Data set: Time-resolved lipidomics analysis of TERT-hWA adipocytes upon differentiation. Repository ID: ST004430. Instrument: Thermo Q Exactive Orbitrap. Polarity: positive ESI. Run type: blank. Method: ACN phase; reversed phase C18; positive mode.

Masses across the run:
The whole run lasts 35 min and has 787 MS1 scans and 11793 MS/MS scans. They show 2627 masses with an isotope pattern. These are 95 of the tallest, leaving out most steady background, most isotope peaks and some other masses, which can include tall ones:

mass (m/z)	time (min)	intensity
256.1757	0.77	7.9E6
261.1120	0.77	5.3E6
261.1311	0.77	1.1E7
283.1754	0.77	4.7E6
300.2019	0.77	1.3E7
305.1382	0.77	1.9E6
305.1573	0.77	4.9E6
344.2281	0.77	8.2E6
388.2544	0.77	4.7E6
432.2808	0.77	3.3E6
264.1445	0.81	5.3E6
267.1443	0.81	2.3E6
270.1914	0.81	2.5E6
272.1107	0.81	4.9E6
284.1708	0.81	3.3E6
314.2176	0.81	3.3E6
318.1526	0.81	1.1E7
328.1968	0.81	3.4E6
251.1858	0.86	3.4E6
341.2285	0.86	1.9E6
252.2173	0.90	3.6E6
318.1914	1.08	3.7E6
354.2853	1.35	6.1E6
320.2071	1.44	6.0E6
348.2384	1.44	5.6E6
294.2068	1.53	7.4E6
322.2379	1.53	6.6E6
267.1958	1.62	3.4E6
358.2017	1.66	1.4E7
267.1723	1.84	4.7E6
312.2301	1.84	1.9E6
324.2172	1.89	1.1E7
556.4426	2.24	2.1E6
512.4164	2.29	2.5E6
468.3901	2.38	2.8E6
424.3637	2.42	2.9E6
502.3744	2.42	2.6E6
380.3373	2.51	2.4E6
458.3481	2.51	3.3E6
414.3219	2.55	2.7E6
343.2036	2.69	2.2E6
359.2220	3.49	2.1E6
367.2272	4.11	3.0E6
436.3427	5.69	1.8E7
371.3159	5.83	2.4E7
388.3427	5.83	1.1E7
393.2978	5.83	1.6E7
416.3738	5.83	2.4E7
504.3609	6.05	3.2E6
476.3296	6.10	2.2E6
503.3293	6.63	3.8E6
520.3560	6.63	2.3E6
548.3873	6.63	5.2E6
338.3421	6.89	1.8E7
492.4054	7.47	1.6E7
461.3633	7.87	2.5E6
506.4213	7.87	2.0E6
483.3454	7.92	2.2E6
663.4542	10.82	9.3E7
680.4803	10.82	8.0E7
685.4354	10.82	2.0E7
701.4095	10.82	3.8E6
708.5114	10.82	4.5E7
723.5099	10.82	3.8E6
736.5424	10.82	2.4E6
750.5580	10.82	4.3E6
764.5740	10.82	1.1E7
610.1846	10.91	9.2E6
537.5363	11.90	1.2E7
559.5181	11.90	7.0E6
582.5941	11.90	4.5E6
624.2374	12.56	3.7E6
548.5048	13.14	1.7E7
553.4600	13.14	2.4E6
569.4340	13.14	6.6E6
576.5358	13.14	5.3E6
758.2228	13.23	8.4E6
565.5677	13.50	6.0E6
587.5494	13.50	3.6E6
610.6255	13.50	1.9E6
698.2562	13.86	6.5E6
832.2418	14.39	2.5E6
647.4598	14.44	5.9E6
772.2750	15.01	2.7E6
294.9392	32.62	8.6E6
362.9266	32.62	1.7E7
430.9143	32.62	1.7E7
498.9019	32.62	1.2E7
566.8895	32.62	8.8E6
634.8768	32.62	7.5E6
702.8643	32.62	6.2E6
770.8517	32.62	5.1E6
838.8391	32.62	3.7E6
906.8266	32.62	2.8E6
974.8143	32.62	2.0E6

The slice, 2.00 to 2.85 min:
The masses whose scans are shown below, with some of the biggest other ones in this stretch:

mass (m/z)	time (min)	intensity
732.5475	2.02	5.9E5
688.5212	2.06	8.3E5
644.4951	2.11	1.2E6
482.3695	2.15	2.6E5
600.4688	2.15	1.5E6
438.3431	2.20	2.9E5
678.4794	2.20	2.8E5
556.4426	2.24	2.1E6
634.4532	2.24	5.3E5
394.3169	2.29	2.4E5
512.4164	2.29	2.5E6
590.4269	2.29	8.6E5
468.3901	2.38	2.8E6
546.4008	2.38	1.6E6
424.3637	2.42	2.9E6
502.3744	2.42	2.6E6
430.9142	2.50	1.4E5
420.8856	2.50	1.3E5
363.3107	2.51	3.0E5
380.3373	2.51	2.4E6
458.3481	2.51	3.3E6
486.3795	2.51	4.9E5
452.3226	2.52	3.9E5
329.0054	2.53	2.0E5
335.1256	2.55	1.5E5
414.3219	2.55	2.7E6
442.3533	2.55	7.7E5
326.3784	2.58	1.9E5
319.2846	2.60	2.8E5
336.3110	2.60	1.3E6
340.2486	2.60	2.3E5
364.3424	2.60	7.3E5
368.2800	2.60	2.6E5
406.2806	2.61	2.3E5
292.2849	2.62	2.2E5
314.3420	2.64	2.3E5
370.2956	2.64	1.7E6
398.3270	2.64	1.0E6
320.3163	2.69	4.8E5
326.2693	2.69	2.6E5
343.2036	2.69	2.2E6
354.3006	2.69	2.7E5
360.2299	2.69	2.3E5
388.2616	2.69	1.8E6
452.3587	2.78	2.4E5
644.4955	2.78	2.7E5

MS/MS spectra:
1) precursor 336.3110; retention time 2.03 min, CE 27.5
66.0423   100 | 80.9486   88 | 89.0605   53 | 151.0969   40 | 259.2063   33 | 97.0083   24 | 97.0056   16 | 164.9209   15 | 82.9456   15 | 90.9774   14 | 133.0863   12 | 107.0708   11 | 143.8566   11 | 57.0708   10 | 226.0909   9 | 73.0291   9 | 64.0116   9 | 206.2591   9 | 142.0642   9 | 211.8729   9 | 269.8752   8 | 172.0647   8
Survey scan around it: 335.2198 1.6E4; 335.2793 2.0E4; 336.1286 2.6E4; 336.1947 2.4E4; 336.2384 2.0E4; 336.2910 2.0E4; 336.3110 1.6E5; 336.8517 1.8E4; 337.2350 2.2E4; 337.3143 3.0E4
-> The ion is C18H42NO4+. A better scan would help confirm this. Much of the strong signal is not assigned to this ion.

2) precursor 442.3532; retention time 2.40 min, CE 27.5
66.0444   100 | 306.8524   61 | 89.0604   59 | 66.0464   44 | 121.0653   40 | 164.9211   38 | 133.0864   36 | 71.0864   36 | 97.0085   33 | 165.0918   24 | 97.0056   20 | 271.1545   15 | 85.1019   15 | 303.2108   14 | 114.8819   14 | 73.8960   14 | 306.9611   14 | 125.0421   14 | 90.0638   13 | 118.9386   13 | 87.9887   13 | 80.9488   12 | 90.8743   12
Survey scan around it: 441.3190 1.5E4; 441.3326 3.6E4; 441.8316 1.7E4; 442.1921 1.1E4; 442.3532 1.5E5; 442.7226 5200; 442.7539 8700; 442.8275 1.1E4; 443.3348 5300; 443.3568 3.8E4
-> Best ion formula, uncertain: C25H48NO5+. Much of the strong signal is not assigned to this ion.

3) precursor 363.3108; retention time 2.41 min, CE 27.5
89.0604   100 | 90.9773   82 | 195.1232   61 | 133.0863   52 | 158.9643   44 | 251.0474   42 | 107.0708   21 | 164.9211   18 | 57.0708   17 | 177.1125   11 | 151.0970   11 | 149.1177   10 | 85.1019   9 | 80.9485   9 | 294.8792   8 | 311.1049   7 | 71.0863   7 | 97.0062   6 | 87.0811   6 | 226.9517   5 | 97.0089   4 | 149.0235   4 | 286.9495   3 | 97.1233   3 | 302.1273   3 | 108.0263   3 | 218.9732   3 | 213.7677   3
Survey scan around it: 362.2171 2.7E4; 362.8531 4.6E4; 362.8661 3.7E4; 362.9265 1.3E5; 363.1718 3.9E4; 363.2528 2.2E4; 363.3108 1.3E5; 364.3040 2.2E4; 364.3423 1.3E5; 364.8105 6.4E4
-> C20H43O5+; most likely C20H42O5 as [M+H]+. No structure assigned. (p = 0.96). Class: Organooxygen compounds.
Fragment ions: 195.1232: C8H19O5+ (loss of C12H24); 151.0970: C6H15O4+; 149.1177: C7H17O3+; 107.0708: C4H11O3+; 87.0811: C5H11O+; 85.1019: C6H13+; 71.0863: C5H11+; 57.0708: C4H9+

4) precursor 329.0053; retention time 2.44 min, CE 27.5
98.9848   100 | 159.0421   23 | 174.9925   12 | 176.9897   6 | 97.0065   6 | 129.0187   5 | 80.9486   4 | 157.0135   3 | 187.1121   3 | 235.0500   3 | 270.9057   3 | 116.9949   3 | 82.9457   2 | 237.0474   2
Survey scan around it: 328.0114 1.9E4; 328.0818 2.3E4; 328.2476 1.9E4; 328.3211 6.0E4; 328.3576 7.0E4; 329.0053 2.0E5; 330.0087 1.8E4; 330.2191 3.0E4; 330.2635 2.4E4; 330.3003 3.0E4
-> Best ion formula, uncertain: C9H19Cl3O4P+. What was isolated is the M+2 isotope of that ion.

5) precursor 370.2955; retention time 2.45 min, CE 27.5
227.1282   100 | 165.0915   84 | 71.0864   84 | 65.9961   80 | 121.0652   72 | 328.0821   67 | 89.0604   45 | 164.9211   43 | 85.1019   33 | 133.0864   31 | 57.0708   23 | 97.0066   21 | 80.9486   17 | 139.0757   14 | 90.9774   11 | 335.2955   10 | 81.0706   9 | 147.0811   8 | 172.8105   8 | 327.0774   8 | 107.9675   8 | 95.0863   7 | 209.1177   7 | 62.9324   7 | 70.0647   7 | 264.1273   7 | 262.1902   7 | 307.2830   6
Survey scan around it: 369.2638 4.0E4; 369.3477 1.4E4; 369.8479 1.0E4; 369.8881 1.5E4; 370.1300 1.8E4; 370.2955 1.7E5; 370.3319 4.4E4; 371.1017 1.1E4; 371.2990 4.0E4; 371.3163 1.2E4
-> C21H40NO4+; most likely C21H36O4 as [M+NH4]+. No structure assigned. (p = 0.95).
Fragment ions: 227.1282: C12H19O4+ (loss of C9H21N); 165.0915: C10H13O2+; 147.0811: C10H11O+; 139.0757: C8H11O2+; 121.0652: C8H9O+; 95.0863: C7H11+; 85.1019: C6H13+; 81.0706: C6H9+; 71.0864: C5H11+; 57.0708: C4H9+

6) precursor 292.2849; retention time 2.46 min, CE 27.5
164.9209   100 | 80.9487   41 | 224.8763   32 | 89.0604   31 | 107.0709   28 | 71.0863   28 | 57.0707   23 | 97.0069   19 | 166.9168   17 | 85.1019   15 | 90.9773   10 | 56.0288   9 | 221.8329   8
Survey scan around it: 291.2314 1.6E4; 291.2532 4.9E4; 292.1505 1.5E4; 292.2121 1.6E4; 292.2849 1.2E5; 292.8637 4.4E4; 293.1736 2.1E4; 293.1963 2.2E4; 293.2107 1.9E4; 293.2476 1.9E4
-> C16H38NO3+; most likely C16H34O3 as [M+NH4]+. No structure assigned. Much of the strong signal is not assigned to this ion.

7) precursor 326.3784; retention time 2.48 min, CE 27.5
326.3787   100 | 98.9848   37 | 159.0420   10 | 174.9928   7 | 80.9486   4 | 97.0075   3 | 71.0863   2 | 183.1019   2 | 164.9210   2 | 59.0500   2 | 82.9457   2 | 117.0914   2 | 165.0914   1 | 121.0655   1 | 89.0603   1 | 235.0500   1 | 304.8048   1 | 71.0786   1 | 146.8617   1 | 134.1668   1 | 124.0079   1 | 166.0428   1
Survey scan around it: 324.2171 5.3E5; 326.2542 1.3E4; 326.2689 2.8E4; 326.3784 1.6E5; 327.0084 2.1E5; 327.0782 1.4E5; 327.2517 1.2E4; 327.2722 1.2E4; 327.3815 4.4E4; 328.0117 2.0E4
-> Best ion formula, uncertain: C22H48N+. This spectrum alone may not be enough to confirm it.

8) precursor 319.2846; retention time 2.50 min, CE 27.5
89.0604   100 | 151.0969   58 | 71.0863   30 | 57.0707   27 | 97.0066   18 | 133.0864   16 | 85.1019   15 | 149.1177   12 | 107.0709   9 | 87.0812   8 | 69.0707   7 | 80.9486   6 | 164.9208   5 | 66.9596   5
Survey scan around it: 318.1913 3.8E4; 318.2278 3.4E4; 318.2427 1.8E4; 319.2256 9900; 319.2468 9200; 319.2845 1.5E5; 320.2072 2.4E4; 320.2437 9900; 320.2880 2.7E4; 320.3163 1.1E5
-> C18H39O4+; most likely C18H38O4 as [M+H]+. No structure assigned. (p = 0.97). Class: Organooxygen compounds.
Fragment ions: 151.0969: C6H15O4+ (loss of C12H24); 149.1177: C7H17O3+ (loss of C11H22O); 107.0709: C4H11O3+; 87.0812: C5H11O+; 85.1019: C6H13+; 71.0863: C5H11+; 69.0707: C5H9+; 57.0707: C4H9+

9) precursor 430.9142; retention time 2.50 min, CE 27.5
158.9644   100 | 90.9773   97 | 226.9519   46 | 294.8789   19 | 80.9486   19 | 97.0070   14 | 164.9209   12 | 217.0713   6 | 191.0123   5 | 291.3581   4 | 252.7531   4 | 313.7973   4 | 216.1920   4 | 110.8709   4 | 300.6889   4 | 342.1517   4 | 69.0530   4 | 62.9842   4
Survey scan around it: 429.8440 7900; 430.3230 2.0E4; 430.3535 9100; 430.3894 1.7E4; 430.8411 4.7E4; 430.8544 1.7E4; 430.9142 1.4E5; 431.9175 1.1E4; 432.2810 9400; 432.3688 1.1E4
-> Likely salt cluster ion. (p = 0.84)

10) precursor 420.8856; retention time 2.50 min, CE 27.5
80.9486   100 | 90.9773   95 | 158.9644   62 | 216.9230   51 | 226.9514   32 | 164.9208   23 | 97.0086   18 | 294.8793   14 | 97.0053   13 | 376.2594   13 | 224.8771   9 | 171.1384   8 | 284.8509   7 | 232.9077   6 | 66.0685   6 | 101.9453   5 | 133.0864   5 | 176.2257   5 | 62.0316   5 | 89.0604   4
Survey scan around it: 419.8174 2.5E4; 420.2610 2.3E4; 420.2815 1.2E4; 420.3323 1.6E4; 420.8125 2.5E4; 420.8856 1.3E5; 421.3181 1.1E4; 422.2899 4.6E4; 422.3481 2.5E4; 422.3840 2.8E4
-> Likely inorganic or metal-containing ion. (p = 0.80)

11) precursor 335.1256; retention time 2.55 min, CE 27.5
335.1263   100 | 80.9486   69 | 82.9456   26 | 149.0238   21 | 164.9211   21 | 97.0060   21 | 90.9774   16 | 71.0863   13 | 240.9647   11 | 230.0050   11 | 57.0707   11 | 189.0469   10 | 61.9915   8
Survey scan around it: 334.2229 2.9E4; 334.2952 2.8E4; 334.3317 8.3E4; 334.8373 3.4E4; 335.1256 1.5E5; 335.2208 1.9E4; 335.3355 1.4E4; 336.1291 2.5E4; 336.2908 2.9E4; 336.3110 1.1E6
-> The ion is C19H20NaO4+. Another ion of the same compound would help confirm this.

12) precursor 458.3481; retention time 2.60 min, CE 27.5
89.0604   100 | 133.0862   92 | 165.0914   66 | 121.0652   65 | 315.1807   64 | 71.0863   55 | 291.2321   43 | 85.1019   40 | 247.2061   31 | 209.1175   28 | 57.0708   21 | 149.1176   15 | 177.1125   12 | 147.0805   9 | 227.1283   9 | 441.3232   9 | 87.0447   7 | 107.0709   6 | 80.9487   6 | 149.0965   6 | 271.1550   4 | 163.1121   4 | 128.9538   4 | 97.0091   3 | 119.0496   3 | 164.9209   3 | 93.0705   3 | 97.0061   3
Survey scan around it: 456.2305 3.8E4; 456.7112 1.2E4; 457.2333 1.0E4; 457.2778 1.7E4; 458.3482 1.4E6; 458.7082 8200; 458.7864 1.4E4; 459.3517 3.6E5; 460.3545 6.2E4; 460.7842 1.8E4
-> C25H48NO6+; most likely C25H44O6 as [M+NH4]+. No structure assigned. (p = 0.97). Class: Benzene and substituted derivatives.
Fragment ions: 441.3232: C25H45O6+ (loss of NH3); 315.1807: C16H27O6+ (loss of C9H21N); 271.1550: C14H23O5+ (loss of C11H25NO); 247.2061: C17H27O+; 227.1283: C12H19O4+; 209.1175: C12H17O3+; 165.0914: C10H13O2+; 149.1176: C7H17O3+; 149.0965: C10H13O+; 147.0805: C10H11O+; 121.0652: C8H9O+; 107.0709: C4H11O3+; 87.0447: C4H7O2+; 85.1019: C6H13+; 71.0863: C5H11+; 57.0708: C4H9+
Candidates for C25H44O6 [M+NH4]+, with the chance of each: CCCCCCC(C)(C)c1ccc(OCCOCCOCCOCCOCCO)cc1, p=0.28; CCCCCCCCCc1ccc(OCCOCCOCCOCCOCCO)cc1, p=0.14; other, p=0.58

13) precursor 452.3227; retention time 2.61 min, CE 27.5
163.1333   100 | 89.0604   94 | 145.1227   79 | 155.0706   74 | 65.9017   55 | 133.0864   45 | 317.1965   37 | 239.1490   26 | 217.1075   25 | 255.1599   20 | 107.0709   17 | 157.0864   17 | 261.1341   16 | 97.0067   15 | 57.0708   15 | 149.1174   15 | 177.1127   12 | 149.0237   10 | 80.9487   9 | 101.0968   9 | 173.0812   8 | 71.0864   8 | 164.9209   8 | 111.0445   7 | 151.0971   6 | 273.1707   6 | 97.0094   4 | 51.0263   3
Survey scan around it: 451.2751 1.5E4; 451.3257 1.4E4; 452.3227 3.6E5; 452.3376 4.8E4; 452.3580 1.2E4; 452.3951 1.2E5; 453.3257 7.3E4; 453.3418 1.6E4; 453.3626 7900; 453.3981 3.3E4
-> Likely Bis[2-(2-butoxyethoxy)ethyl] hexandioate, CCCCOCCOCCOC(=O)CCCCC(=O)OCCOCCOCCCC (C22H42O8, [M+NH4]+). (p = 0.71).
Fragment ions: 239.1490: C10H23O6+; 217.1075: C10H17O5+; 177.1127: C8H17O4+; 173.0812: C8H13O4+; 163.1333: C8H19O3+; 157.0864: C8H13O3+; 155.0706: C8H11O3+; 151.0971: C6H15O4+; 149.1174: C7H17O3+; 149.0237: C8H5O3+; 145.1227: C8H17O2+; 133.0864: C6H13O3+; 111.0445: C6H7O2+; 107.0709: C4H11O3+; 101.0968: C6H13O+; 89.0604: C4H9O2+; 71.0864: C5H11+; 57.0708: C4H9+
Candidates for C22H42O8 [M+NH4]+, with the chance of each: Bis[2-(2-butoxyethoxy)ethyl] hexandioate, CCCCOCCOCCOC(=O)CCCCC(=O)OCCOCCOCCCC, p=0.71; other, p=0.29

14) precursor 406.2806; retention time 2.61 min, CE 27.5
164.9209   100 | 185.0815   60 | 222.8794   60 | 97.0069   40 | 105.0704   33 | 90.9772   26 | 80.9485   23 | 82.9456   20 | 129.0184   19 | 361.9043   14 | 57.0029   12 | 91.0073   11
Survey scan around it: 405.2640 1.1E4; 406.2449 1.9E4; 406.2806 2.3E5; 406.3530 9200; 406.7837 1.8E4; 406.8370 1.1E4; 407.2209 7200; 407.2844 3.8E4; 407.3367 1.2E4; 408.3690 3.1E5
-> Best ion formula, uncertain: C20H40NO7+. Much of the strong signal is not assigned to this ion.

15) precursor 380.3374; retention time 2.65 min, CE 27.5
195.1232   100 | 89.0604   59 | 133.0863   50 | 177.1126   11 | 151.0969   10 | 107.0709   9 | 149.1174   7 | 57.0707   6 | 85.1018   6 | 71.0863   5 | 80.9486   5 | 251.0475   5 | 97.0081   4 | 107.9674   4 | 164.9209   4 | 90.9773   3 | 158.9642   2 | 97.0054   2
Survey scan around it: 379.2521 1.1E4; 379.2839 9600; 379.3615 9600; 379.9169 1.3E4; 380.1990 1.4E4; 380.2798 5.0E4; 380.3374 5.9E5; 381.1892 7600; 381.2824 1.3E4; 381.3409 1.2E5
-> This mass peaks at the same time as that of scan 3, and the two masses fit one molecule, C20H42O5, as [M+H]+ there and [M+NH4]+ here. Tentatively 3,6,9,12-Tetraoxatetracosan-1-ol, CCCCCCCCCCCCOCCOCCOCCOCCO or a related isomer (C20H42O5, [M+NH4]+). (p = 0.68). Class: Organooxygen compounds.
Fragment ions: 195.1232: C8H19O5+ (loss of C12H27N); 151.0969: C6H15O4+; 149.1174: C7H17O3+; 107.0709: C4H11O3+; 85.1018: C6H13+; 71.0863: C5H11+; 57.0707: C4H9+

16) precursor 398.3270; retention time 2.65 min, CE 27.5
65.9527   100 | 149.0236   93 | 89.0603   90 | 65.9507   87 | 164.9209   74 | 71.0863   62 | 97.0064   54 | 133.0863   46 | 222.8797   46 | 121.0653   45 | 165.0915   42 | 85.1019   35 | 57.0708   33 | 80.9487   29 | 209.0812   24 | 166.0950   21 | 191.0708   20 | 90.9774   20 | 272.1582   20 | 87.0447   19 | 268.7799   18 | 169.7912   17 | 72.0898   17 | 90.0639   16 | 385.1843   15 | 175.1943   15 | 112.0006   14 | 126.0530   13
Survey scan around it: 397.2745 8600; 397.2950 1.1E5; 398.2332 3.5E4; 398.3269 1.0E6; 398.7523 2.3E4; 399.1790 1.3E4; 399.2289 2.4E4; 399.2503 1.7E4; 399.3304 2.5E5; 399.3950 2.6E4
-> Best ion formula, uncertain: C23H44NO4+. Much of the strong signal is not assigned to this ion.

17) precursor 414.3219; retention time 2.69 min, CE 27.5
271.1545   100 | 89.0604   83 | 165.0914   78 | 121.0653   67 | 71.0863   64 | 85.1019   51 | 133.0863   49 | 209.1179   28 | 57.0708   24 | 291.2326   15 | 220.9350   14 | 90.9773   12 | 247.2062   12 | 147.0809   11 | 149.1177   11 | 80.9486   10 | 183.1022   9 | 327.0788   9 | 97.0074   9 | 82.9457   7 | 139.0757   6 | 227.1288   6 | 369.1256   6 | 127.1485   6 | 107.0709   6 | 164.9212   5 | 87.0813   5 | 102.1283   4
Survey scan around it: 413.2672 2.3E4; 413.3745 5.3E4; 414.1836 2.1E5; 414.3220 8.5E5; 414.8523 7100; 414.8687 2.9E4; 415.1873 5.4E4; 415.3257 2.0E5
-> C23H44NO5+; most likely C23H40O5 as [M+NH4]+. No structure assigned. (p = 0.95).
Fragment ions: 271.1545: C14H23O5+ (loss of C9H21N); 227.1288: C12H19O4+ (loss of C11H25NO); 209.1179: C12H17O3+; 183.1022: C10H15O3+; 165.0914: C10H13O2+; 149.1177: C7H17O3+; 147.0809: C10H11O+; 139.0757: C8H11O2+; 127.1485: C9H19+; 121.0653: C8H9O+; 107.0709: C4H11O3+; 87.0813: C5H11O+; 85.1019: C6H13+; 71.0863: C5H11+; 57.0708: C4H9+

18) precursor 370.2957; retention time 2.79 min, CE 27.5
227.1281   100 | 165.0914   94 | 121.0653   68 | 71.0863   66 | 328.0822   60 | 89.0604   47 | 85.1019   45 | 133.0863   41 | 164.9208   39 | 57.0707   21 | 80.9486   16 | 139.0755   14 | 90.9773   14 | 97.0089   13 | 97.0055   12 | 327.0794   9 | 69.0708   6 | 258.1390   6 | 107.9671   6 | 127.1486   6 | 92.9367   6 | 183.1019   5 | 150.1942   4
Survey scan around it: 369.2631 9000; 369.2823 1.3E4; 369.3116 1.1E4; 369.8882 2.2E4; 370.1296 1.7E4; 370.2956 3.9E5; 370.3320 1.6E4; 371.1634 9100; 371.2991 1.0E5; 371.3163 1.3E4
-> C21H40NO4+; most likely C21H36O4 as [M+NH4]+. No structure assigned. (p = 0.97).
Fragment ions: 227.1281: C12H19O4+ (loss of C9H21N); 183.1019: C10H15O3+ (loss of C11H25NO); 165.0914: C10H13O2+; 139.0755: C8H11O2+; 127.1486: C9H19+; 121.0653: C8H9O+; 85.1019: C6H13+; 71.0863: C5H11+; 69.0708: C5H9+; 57.0707: C4H9+

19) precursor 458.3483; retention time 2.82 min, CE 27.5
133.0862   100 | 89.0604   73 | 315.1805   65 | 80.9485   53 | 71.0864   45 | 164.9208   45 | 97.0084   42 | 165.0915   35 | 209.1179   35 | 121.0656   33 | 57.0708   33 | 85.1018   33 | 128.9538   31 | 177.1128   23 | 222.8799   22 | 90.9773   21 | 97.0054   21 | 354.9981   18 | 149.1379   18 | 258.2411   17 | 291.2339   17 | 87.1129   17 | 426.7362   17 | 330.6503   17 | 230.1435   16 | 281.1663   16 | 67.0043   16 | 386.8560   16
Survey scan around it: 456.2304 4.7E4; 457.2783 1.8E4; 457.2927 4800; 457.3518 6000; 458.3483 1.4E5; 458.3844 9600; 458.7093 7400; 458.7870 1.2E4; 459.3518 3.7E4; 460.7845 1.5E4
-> C25H48NO6+; most likely C25H44O6 as [M+NH4]+. No structure assigned. (p = 0.95).
Fragment ions: 315.1805: C16H27O6+ (loss of C9H21N); 209.1179: C12H17O3+; 165.0915: C10H13O2+; 121.0656: C8H9O+; 85.1018: C6H13+; 71.0864: C5H11+; 57.0708: C4H9+
Candidates for C25H44O6 [M+NH4]+, with the chance of each: CCCCCCC(C)(C)c1ccc(OCCOCCOCCOCCOCCO)cc1, p=0.21; CCCCCCCCCc1ccc(OCCOCCOCCOCCOCCO)cc1, p=0.07; other, p=0.72

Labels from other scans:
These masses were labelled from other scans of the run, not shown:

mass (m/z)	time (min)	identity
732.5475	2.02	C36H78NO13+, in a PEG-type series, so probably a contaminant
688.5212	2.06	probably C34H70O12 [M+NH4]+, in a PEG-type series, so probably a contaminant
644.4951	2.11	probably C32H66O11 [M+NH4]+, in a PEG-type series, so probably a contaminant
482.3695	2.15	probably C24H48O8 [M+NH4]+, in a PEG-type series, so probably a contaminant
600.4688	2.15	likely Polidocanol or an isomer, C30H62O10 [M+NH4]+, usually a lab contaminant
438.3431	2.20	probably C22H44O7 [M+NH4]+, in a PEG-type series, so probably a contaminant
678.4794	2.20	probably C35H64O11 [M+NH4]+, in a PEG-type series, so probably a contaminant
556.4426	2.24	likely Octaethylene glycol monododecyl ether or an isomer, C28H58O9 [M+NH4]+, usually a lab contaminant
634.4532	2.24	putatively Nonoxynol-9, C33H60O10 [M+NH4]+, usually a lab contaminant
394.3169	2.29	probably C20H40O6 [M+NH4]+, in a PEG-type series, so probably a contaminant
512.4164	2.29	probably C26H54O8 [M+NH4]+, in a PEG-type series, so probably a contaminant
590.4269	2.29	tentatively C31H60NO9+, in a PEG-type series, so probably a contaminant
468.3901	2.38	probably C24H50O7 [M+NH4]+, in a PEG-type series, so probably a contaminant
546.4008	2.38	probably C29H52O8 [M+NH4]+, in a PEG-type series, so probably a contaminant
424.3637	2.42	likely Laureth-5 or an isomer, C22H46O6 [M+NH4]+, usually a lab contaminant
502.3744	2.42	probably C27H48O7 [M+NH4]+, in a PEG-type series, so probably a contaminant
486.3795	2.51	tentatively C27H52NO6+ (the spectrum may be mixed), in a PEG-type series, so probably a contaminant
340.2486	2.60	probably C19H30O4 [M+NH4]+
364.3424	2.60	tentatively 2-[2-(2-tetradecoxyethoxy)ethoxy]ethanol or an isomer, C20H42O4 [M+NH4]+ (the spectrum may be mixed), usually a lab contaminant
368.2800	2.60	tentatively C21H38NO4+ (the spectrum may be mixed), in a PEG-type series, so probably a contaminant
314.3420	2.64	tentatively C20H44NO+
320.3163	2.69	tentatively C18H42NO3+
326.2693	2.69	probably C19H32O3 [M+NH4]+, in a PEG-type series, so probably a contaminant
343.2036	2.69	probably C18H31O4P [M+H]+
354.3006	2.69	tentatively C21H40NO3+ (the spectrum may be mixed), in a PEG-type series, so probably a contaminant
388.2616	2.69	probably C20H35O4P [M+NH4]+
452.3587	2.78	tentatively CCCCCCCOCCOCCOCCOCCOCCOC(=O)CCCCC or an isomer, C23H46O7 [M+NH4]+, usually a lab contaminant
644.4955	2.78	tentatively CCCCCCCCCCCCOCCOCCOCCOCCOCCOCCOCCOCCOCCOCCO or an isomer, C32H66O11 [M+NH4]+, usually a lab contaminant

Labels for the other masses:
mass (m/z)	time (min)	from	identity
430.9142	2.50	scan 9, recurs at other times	probably a salt cluster ion (perhaps background, or a peak's tail)
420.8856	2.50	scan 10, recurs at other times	probably an inorganic or metal-containing ion (perhaps background, or a peak's tail)
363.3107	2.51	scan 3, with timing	probably [M+H]+ of the molecule that gives 380.3373 (tentatively 3,6,9,12-Tetraoxatetracosan-1-ol or an isomer), usually a lab contaminant
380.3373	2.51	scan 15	tentatively 3,6,9,12-Tetraoxatetracosan-1-ol or an isomer, C20H42O5 [M+NH4]+, usually a lab contaminant
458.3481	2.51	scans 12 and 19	probably C25H44O6 [M+NH4]+, in a PEG-type series, so probably a contaminant
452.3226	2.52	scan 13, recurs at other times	likely Bis[2-(2-butoxyethoxy)ethyl] hexandioate, C22H42O8 [M+NH4]+, usually a lab contaminant (perhaps background, or a peak's tail)
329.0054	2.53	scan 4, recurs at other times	perhaps an isotope peak of C9H19Cl3O4P+ (perhaps background, or a peak's tail)
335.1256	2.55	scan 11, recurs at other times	probably C19H20NaO4+ (perhaps background, or a peak's tail)
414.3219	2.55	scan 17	probably C23H40O5 [M+NH4]+, in a PEG-type series, so probably a contaminant
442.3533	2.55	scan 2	tentatively C25H48NO5+ (the spectrum may be mixed), in a PEG-type series, so probably a contaminant
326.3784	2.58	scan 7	tentatively C22H48N+
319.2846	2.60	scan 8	probably C18H38O4 [M+H]+
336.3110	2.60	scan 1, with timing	probably [M+NH4]+ of the molecule that gives 319.2846 (C18H38O4)
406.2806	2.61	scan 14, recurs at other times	tentatively C20H40NO7+ (the spectrum may be mixed) (perhaps background, or a peak's tail)
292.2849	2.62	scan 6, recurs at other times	probably C16H34O3 [M+NH4]+ (the spectrum may be mixed) (perhaps background, or a peak's tail)
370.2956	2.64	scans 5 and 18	probably C21H36O4 [M+NH4]+, in a PEG-type series, so probably a contaminant
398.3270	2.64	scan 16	tentatively C23H44NO4+ (the spectrum may be mixed), in a PEG-type series, so probably a contaminant
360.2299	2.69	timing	probably [M+NH4]+ of the molecule that gives 343.2036 (C18H31O4P)

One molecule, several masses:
- At 2.51 min, 2 masses probably come from one molecule, tentatively 3,6,9,12-Tetraoxatetracosan-1-ol or an isomer (C20H42O5), usually a lab contaminant: 380.3373 [M+NH4]+ and 363.3107 [M+H]+.
- At 2.60 min, 2 masses probably come from one molecule, C18H38O4: 319.2846 [M+H]+ and 336.3110 [M+NH4]+.
- At 2.69 min, 2 masses probably come from one molecule, C18H31O4P: 343.2036 [M+H]+ and 360.2299 [M+NH4]+.